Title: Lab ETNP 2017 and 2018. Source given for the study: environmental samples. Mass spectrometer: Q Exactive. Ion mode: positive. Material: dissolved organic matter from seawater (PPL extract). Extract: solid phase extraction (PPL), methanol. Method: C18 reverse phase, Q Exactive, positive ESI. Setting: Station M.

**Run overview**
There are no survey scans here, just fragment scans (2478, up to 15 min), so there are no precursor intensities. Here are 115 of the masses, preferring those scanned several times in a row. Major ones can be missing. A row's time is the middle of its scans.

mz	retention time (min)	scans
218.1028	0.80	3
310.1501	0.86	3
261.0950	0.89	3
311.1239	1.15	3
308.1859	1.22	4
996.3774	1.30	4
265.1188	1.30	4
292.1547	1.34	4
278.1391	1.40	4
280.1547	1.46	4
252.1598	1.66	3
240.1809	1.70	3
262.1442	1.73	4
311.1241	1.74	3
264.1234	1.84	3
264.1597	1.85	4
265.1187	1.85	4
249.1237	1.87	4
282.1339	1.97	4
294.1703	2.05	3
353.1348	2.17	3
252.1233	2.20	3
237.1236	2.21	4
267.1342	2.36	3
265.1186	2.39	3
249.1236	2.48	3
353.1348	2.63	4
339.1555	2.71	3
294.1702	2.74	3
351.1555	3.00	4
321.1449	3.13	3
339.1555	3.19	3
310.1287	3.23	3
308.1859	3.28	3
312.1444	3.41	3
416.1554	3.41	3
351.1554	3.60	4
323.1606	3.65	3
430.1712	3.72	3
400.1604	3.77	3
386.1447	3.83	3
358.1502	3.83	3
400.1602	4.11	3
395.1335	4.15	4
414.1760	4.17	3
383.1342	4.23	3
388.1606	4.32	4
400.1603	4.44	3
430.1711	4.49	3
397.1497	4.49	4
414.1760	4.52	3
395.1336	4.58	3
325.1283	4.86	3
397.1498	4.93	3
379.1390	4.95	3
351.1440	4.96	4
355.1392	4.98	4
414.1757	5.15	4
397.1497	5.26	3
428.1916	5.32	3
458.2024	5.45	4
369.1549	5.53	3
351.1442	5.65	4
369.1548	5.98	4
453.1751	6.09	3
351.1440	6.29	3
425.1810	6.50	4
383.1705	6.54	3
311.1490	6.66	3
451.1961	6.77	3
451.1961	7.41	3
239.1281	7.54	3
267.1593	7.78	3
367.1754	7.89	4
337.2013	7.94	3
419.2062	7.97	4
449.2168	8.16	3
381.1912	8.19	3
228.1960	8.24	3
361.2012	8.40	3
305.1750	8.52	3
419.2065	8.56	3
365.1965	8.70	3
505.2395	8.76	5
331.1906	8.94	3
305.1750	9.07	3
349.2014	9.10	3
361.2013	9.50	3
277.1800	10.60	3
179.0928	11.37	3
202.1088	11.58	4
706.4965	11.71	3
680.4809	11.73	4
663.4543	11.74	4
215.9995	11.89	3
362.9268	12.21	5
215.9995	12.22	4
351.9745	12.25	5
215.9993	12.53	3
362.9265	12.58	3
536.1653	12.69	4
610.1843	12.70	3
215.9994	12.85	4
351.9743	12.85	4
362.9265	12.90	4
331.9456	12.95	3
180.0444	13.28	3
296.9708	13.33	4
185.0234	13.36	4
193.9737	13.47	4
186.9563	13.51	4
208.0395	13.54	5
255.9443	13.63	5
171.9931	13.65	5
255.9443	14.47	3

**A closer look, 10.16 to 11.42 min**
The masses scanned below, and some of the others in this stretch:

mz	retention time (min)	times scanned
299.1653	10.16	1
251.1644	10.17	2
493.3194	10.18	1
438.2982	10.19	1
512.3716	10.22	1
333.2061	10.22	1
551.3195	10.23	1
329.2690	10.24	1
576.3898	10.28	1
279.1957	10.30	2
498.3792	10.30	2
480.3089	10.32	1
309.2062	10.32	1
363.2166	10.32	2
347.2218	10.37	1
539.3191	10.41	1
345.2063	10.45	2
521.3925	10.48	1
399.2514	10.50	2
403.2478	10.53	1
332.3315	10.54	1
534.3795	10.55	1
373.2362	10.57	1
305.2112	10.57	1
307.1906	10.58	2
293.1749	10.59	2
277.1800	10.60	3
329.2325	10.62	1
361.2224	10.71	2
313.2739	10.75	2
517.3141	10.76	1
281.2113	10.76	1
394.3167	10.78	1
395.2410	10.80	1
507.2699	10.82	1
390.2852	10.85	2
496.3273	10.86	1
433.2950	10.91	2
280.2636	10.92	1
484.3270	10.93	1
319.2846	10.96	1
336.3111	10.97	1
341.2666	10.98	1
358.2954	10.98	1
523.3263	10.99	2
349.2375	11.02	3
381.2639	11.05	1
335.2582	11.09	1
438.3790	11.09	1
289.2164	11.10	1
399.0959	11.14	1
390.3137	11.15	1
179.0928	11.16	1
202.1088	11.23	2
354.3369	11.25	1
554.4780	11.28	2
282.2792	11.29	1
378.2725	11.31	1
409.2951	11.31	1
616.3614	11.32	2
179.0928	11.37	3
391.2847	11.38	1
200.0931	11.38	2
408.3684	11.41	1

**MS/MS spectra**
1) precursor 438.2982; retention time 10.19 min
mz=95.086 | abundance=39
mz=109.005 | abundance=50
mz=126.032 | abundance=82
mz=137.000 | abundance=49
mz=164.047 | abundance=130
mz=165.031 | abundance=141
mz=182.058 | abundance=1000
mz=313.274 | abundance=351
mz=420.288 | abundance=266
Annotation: Ion C21H45NO6P+, likely [M+H]+ of C21H44NO6P; structure open. Confidence 0.95.
Annotated peaks: 109.005 = C2H6O3P+ | 126.032 = C2H9NO3P+ | 137.000 = C3H6O4P+ | 164.047 = C5H11NO3P+ | 165.031 = C5H10O4P+ | 182.058 = C5H13NO4P+ | 313.274 = C19H37O3+ (C2H8NO3P lost) | 420.288 = C21H43NO5P+ (H2O lost)

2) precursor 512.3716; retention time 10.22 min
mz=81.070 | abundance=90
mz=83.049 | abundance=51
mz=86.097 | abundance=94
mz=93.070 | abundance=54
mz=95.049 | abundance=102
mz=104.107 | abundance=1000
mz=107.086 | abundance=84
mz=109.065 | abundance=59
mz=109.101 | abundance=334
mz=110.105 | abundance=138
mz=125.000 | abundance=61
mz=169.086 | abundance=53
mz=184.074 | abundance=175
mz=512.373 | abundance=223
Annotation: Composition C25H55NO7P+; not identified further. Confidence 0.96. Likely class: Glycerophospholipids.
Annotated peaks: 81.070 = C6H9+ | 83.049 = C5H7O+ | 86.097 = C5H12N+ | 93.070 = C7H9+ | 95.049 = C6H7O+ | 104.107 = C5H14NO+ | 107.086 = C8H11+ | 109.065 = C7H9O+ | 109.101 = C8H13+ | 125.000 = C2H6O4P+ | 169.086 = C9H13O3+ | 184.074 = C5H15NO4P+ | 512.373 = precursor

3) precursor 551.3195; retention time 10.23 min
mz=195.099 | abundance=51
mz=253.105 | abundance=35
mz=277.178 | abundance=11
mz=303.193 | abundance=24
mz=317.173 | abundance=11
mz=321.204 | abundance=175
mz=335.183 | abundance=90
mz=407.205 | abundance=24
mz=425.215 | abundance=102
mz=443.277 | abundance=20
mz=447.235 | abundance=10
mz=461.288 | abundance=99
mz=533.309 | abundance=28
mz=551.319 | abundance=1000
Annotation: Ion C28H48NaO9+, likely [M+Na]+ of C28H48O9; structure open. Confidence 0.99.
Annotated peaks: 195.099 = C9H16NaO3+ | 253.105 = C11H18NaO5+ | 277.178 = C15H26NaO3+ | 303.193 = C17H28NaO3+ | 317.173 = C17H26NaO4+ | 321.204 = C17H30NaO4+ | 335.183 = C17H28NaO5+ | 407.205 = C20H32NaO7+ (C8H16O2 lost) | 425.215 = C20H34NaO8+ (C8H14O lost) | 443.277 = C25H40NaO5+ (C3H8O4 lost) | 447.235 = C23H36NaO7+ (C5H12O2 lost) | 461.288 = C25H42NaO6+ (C3H6O3 lost) | 533.309 = C28H46NaO8+ (H2O lost) | 551.319 = precursor

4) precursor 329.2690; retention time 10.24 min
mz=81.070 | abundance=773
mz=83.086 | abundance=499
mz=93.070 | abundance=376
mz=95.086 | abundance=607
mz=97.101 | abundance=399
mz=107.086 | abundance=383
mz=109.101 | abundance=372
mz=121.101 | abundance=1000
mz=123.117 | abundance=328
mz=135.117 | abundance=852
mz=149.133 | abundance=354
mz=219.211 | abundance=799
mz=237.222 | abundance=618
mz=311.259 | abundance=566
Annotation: Composition C19H37O4+; not identified further. Confidence 1.00. Likely class: Glycerolipids.
Annotated peaks: 81.070 = C6H9+ | 83.086 = C6H11+ | 93.070 = C7H9+ | 95.086 = C7H11+ | 97.101 = C7H13+ | 107.086 = C8H11+ | 109.101 = C8H13+ | 121.101 = C9H13+ | 123.117 = C9H15+ | 135.117 = C10H15+ | 149.133 = C11H17+ | 219.211 = C16H27+ | 237.222 = C16H29O+ (C3H8O3 lost) | 311.259 = C19H35O3+ (H2O lost)

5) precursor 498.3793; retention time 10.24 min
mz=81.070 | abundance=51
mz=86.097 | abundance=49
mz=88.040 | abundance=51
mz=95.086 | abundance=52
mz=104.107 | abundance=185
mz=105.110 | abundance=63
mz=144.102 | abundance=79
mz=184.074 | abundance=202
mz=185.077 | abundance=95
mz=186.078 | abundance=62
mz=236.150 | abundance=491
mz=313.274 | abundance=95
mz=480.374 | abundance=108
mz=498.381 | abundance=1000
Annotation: [M+H]+ of LDGTS 18:2, C28H51NO6 (rule-based lipid annotation).
Annotated peaks: 81.070 = C6H9+ | 88.040 = C3H6NO2+ | 95.086 = C7H11+ | 144.102 = C7H14NO2+ | 236.150 = C10H22NO5+ | 313.274 = C19H37O3+ (C9H15NO3 lost) | 498.381 = precursor

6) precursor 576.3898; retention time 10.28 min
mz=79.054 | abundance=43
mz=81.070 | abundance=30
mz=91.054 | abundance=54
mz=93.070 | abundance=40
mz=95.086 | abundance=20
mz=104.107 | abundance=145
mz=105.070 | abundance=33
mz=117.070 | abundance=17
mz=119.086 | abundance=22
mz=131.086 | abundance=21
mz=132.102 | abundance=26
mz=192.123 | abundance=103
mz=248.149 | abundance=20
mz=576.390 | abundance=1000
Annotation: Composition C33H54NO7+; not identified further. Confidence 0.99.
Annotated peaks: 79.054 = C6H7+ | 81.070 = C6H9+ | 91.054 = C7H7+ | 93.070 = C7H9+ | 95.086 = C7H11+ | 104.107 = C5H14NO+ | 105.070 = C8H9+ | 117.070 = C9H9+ | 119.086 = C9H11+ | 131.086 = C10H11+ | 132.102 = C6H14NO2+ | 192.123 = C8H18NO4+ | 248.149 = C11H22NO5+ | 576.390 = precursor

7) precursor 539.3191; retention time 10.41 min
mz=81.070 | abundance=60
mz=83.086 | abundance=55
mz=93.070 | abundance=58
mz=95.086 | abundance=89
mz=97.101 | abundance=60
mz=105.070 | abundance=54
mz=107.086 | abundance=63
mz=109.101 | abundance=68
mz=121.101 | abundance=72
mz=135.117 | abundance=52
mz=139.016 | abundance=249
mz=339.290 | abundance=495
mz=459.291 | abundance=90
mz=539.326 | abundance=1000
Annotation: Small ions: 135.117 C10H15+, 121.101 C9H13+, 109.101 C8H13+, 107.086 C8H11+, 105.070 C8H9+, 97.101 C7H13+, 95.086 C7H11+, 93.070 C7H9+, 83.086 C6H11+, 81.070 C6H9+. Ranked ion formulas (unconfirmed): C27H48NaO9+ 0.30.

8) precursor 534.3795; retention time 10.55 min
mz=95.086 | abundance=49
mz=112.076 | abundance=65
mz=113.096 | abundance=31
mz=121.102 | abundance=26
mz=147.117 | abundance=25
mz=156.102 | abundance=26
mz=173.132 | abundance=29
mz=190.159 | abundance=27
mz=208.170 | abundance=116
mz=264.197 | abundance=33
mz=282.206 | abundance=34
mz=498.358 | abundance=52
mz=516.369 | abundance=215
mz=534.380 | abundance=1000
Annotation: Composition C31H52NO6+; not identified further. Confidence 0.97.
Annotated peaks: 95.086 = C7H11+ | 112.076 = C6H10NO+ | 113.096 = C7H13O+ | 121.102 = C9H13+ | 147.117 = C11H15+ | 156.102 = C8H14NO2+ | 173.132 = C13H17+ | 190.159 = C13H20N+ | 208.170 = C13H22NO+ | 264.197 = C16H26NO2+ | 282.206 = C16H28NO3+ | 498.358 = C31H48NO4+ (2 H2O lost) | 516.369 = C31H50NO5+ (H2O lost) | 534.380 = precursor

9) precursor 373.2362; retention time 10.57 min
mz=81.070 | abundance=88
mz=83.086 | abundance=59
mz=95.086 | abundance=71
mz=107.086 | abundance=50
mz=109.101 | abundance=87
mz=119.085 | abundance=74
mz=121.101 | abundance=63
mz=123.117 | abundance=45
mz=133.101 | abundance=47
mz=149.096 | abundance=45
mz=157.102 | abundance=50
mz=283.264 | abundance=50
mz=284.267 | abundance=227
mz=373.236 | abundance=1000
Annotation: Composition C23H33O4+; not identified further. Confidence 0.99.
Annotated peaks: 81.070 = C6H9+ | 83.086 = C6H11+ | 95.086 = C7H11+ | 107.086 = C8H11+ | 109.101 = C8H13+ | 119.085 = C9H11+ | 121.101 = C9H13+ | 123.117 = C9H15+ | 133.101 = C10H13+ | 149.096 = C10H13O+ | 157.102 = C12H13+ | 373.236 = precursor

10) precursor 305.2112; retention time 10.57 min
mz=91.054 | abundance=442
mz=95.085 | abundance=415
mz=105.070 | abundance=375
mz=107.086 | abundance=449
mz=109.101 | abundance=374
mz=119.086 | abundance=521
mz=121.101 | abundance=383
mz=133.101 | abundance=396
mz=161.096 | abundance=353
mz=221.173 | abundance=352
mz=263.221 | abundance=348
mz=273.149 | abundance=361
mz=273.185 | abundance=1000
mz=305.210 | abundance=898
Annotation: Composition C19H29O3+; not identified further. Confidence 1.00.
Annotated peaks: 91.054 = C7H7+ | 95.085 = C7H11+ | 105.070 = C8H9+ | 107.086 = C8H11+ (C11H18O3 lost) | 109.101 = C8H13+ (C11H16O3 lost) | 119.086 = C9H11+ (C10H18O3 lost) | 121.101 = C9H13+ (C10H16O3 lost) | 133.101 = C10H13+ (C9H16O3 lost) | 161.096 = C11H13O+ (C8H16O2 lost) | 273.185 = C18H25O2+ (CH4O lost) | 305.210 = precursor
Candidates for C19H28O3 [M+H]+, with the chance of each: CCC=CC=C1C(=O)C=CC1CCCCCCCC(=O)OC 0.23 | not listed 0.77

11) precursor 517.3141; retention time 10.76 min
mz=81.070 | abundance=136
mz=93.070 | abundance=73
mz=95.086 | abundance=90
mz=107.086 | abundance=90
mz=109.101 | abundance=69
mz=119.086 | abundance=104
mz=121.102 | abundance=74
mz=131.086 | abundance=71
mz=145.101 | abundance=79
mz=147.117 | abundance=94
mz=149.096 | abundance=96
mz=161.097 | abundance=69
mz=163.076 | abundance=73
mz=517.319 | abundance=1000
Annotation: Small ions: 149.096 C10H13O+, 147.117 C11H15+, 131.086 C10H11+, 121.102 C9H13+, 119.086 C9H11+, 109.101 C8H13+, 107.086 C8H11+, 95.086 C7H11+, 93.070 C7H9+, 81.070 C6H9+. Ranked ion formulas (unconfirmed): C34H45O2S+ 0.18; C23H50O10P+ 0.16; C28H46NaO7+ 0.14. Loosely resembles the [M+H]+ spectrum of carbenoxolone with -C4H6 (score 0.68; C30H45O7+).

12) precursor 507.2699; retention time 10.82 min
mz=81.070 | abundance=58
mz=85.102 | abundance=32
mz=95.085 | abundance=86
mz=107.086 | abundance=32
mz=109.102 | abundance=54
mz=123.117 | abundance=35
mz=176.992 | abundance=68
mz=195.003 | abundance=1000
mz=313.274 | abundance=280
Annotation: Probably LPG 16:0, C22H45O9P, as [M+Na]+. Confidence 0.86.
Annotated peaks: 81.070 = C6H9+ | 95.085 = C7H11+ | 109.102 = C8H13+ | 176.992 = C3H7NaO5P+ | 195.003 = C3H9NaO6P+ | 313.274 = C19H37O3+ (C3H8NaO6P lost)

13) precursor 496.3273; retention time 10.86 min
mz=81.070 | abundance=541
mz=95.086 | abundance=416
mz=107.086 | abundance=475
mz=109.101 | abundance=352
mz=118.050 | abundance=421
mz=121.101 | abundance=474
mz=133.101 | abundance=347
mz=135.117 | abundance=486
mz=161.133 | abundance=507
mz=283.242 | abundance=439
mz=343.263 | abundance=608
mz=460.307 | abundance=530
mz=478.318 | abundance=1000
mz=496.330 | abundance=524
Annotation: Composition C27H46NO7+; not identified further. Confidence 0.98.
Annotated peaks: 81.070 = C6H9+ | 95.086 = C7H11+ | 107.086 = C8H11+ | 109.101 = C8H13+ | 118.050 = C4H8NO3+ | 121.101 = C9H13+ | 133.101 = C10H13+ | 135.117 = C10H15+ | 161.133 = C12H17+ | 283.242 = C21H31+ | 343.263 = C23H35O2+ (C4H11NO5 lost) | 460.307 = C27H42NO5+ (2 H2O lost) | 478.318 = C27H44NO6+ (H2O lost) | 496.330 = precursor

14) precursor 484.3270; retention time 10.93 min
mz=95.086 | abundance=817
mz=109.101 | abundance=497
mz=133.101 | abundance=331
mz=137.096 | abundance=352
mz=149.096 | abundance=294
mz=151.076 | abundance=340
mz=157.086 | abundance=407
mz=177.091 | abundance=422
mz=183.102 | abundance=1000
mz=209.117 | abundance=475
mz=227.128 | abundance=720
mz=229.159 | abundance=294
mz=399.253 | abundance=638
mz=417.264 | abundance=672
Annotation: Ion C26H46NO7+, likely [M+NH4]+ of C26H42O7; structure open. Confidence 0.98.
Annotated peaks: 95.086 = C7H11+ | 109.101 = C8H13+ | 133.101 = C10H13+ | 137.096 = C9H13O+ | 149.096 = C10H13O+ | 151.076 = C9H11O2+ | 157.086 = C8H13O3+ | 177.091 = C11H13O2+ | 183.102 = C10H15O3+ | 209.117 = C12H17O3+ | 227.128 = C12H19O4+ | 229.159 = C16H21O+ | 399.253 = C25H35O4+ | 417.264 = C25H37O5+

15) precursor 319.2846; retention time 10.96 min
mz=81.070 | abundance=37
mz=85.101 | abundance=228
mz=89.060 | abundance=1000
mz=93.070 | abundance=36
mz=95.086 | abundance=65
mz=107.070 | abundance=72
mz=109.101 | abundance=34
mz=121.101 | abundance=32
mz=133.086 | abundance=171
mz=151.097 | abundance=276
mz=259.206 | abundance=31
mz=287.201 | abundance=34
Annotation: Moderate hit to Triethylene Glycol Monododecyl Ether, O(CCO)CCOCCOCCCCCCCCCCCC; C18H38O4 as [M+H]+. The formula is firmer than the structure. The spectrum does not place double bonds or branches.
Annotated peaks: 85.101 = C6H13+ | 107.070 = C4H11O3+ | 151.097 = C6H15O4+ (C12H24 lost)

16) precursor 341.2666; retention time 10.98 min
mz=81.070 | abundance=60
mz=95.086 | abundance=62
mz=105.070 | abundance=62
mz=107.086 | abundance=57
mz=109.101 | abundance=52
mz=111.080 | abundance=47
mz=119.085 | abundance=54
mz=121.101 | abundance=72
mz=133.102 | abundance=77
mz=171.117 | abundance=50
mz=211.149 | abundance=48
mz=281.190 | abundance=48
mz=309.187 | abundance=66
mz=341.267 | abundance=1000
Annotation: Appears at about the same time as scan 15, and together they fit one molecule, C18H38O4, as [M+H]+ there and [M+Na]+ here. That would make the ion C18H38NaO4+.
Annotated peaks: 81.070 = C6H9+ | 95.086 = C7H11+ | 105.070 = C8H9+ | 107.086 = C8H11+ | 109.101 = C8H13+ | 111.080 = C7H11O+ | 119.085 = C9H11+ | 121.101 = C9H13+ | 133.102 = C10H13+ | 341.267 = precursor

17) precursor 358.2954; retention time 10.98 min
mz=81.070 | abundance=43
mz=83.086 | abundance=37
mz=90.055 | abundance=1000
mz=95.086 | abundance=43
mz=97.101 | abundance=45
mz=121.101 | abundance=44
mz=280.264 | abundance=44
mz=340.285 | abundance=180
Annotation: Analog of 2-(3-hydroxyheptadecanamido)acetic acid (CCCCCCCCCCCCCCC(O)CC(=O)NCC(=O)O); mass difference +14.0157, +CH2. Formula C20H39NO4, [M+H]+. Most simply one more CH2 (methylated form or homolog), position undetermined. The link is tentative.
Annotated peaks: 81.070 = C6H9+ | 83.086 = C6H11+ | 90.055 = C3H8NO2+ | 95.086 = C7H11+ | 97.101 = C7H13+ | 121.101 = C9H13+ | 280.264 = C18H34NO+ (C2H6O3 lost) | 340.285 = C20H38NO3+ (H2O lost)

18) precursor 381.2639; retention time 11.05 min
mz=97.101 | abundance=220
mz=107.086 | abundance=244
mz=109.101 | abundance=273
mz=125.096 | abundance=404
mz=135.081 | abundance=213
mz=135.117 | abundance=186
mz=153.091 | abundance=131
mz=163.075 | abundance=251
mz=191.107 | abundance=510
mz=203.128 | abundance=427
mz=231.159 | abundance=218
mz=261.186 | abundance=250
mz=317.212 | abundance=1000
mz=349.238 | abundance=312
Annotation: Composition C22H37O5+; not identified further. Confidence 1.00.
Annotated peaks: 97.101 = C7H13+ | 107.086 = C8H11+ | 109.101 = C8H13+ | 125.096 = C8H13O+ | 135.081 = C9H11O+ | 135.117 = C10H15+ | 153.091 = C9H13O2+ | 163.075 = C10H11O2+ | 191.107 = C12H15O2+ (C10H22O3 lost) | 203.128 = C10H19O4+ (C12H18O lost) | 231.159 = C12H23O4+ (C10H14O lost) | 261.186 = C17H25O2+ (C5H12O3 lost) | 317.212 = C20H29O3+ | 349.238 = C21H33O4+ (CH4O lost)

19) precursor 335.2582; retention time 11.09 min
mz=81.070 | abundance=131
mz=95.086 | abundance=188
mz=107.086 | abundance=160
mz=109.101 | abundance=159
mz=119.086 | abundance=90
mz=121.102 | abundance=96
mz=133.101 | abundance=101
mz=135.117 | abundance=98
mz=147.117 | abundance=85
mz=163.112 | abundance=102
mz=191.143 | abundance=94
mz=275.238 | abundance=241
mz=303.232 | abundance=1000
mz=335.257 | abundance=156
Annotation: Ion C21H35O3+, likely [M+H]+ of C21H34O3; structure open. Confidence 0.89.
Annotated peaks: 81.070 = C6H9+ | 95.086 = C7H11+ | 107.086 = C8H11+ | 109.101 = C8H13+ | 119.086 = C9H11+ | 121.102 = C9H13+ | 133.101 = C10H13+ | 135.117 = C10H15+ | 147.117 = C11H15+ (C10H20O3 lost) | 163.112 = C11H15O+ (C10H20O2 lost) | 191.143 = C13H19O+ (C8H16O2 lost) | 275.238 = C19H31O+ (C2H4O2 lost) | 303.232 = C20H31O2+ (CH4O lost) | 335.257 = precursor

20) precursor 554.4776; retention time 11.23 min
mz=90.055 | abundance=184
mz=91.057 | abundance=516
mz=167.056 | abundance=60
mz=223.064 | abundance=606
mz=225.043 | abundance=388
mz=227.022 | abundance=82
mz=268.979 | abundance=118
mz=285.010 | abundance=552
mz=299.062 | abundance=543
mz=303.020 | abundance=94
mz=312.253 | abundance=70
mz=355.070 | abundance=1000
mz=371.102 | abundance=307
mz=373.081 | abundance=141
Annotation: Likely siloxane background ion. Confidence 0.95.

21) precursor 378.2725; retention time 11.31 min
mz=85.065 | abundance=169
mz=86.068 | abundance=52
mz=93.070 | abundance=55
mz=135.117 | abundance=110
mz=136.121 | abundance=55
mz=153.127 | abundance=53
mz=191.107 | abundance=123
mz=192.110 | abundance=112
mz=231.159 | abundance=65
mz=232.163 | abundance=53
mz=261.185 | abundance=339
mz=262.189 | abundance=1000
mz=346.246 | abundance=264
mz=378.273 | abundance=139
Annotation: Neutral losses: CH4O to 346.246. Small ions: 153.127 C10H17O+, 135.117 C10H15+, 93.070 C7H9+, 85.065 C5H9O+.

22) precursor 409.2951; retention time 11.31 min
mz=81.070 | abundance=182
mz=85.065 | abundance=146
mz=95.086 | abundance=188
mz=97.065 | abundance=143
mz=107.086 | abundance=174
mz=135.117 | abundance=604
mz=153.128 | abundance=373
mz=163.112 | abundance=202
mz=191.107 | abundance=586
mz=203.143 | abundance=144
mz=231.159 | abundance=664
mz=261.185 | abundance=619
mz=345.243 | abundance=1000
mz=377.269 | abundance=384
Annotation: Ion C24H41O5+, likely [M+H]+ of C24H40O5; structure open. Confidence 0.90.
Annotated peaks: 81.070 = C6H9+ | 85.065 = C5H9O+ | 95.086 = C7H11+ | 97.065 = C6H9O+ | 107.086 = C8H11+ | 135.117 = C10H15+ | 153.128 = C10H17O+ | 163.112 = C11H15O+ | 191.107 = C12H15O2+ | 203.143 = C14H19O+ | 231.159 = C12H23O4+ (C12H18O lost) | 261.185 = C17H25O2+ (C7H16O3 lost) | 345.243 = C22H33O3+ | 377.269 = C23H37O4+ (CH4O lost)

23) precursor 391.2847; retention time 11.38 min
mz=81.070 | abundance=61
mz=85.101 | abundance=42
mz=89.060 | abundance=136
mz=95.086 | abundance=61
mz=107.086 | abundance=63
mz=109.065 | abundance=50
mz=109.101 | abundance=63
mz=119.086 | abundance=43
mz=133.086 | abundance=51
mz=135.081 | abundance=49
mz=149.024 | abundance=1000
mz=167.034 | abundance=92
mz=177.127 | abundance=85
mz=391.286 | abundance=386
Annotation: Composition C24H39O4+; not identified further. Confidence 0.98.
Annotated peaks: 81.070 = C6H9+ | 85.101 = C6H13+ | 95.086 = C7H11+ | 107.086 = C8H11+ | 109.065 = C7H9O+ | 109.101 = C8H13+ | 119.086 = C9H11+ | 135.081 = C9H11O+ | 149.024 = C8H5O3+ | 167.034 = C8H7O4+ | 177.127 = C12H17O+ | 391.286 = precursor

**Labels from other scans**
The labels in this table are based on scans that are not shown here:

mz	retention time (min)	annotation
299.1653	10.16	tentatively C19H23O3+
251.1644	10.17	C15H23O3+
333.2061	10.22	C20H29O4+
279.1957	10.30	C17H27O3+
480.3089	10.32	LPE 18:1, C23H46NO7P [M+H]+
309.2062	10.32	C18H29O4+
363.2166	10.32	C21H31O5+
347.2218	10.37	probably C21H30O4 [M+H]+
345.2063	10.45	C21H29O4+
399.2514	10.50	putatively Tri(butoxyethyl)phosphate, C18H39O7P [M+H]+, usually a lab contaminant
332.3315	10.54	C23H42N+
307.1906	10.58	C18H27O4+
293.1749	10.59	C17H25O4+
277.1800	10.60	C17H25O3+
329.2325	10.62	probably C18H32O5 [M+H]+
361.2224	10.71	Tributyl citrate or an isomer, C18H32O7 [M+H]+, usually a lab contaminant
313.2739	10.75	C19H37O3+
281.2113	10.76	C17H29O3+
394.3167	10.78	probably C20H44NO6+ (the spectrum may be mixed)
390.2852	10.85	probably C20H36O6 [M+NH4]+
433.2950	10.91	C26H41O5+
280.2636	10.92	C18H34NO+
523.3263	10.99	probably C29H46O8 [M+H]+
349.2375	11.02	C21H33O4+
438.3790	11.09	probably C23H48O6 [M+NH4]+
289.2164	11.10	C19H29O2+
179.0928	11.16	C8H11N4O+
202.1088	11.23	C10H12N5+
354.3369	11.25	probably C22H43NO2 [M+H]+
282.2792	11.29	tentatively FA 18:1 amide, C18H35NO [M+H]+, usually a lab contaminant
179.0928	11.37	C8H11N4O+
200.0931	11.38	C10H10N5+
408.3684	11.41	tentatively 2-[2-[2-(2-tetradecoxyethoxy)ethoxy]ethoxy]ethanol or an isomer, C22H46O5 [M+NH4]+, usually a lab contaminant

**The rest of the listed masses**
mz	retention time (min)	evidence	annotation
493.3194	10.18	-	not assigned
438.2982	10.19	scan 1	probably C21H44NO6P [M+H]+
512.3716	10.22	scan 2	C25H55NO7P+
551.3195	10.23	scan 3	probably C28H48O9 [M+Na]+
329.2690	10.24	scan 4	C19H37O4+
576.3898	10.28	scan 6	C33H54NO7+
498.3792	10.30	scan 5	LDGTS 18:2, C28H51NO6 [M+H]+
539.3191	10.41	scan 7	not assigned
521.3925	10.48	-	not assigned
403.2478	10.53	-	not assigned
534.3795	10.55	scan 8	C31H52NO6+
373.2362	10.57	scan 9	C23H33O4+
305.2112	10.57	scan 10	C19H29O3+
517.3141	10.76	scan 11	not assigned
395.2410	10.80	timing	probably [M+Na]+ of the molecule that gives 390.2852 (C20H36O6)
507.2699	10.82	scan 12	likely LPG 16:0, C22H45O9P [M+Na]+
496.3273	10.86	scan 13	C27H46NO7+
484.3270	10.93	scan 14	probably C26H42O7 [M+NH4]+
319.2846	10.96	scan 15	tentatively Triethylene Glycol Monododecyl Ether or an isomer, C18H38O4 [M+H]+, usually a lab contaminant
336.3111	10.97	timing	probably [M+NH4]+ of the molecule that gives 319.2846 (tentatively Triethylene Glycol Monododecyl Ether or an isomer), usually a lab contaminant
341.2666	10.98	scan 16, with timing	probably [M+Na]+ of the molecule that gives 319.2846 (tentatively Triethylene Glycol Monododecyl Ether or an isomer), usually a lab contaminant
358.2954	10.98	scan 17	probably C20H39NO4 [M+H]+
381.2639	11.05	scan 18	C22H37O5+
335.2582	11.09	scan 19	probably C21H34O3 [M+H]+
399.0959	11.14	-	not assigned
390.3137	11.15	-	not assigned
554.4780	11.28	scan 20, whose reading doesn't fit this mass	not assigned
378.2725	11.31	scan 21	not assigned
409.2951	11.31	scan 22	probably C24H40O5 [M+H]+
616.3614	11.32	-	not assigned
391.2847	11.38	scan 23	C24H39O4+

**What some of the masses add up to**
- At 10.85 min, 2 masses probably come from one molecule, C20H36O6: 390.2852 [M+NH4]+ and 395.2410 [M+Na]+.
- At 10.96 min, 3 masses probably come from one molecule, tentatively Triethylene Glycol Monododecyl Ether or an isomer (C18H38O4), usually a lab contaminant: 319.2846 [M+H]+, 341.2666 [M+Na]+ and 336.3111 [M+NH4]+.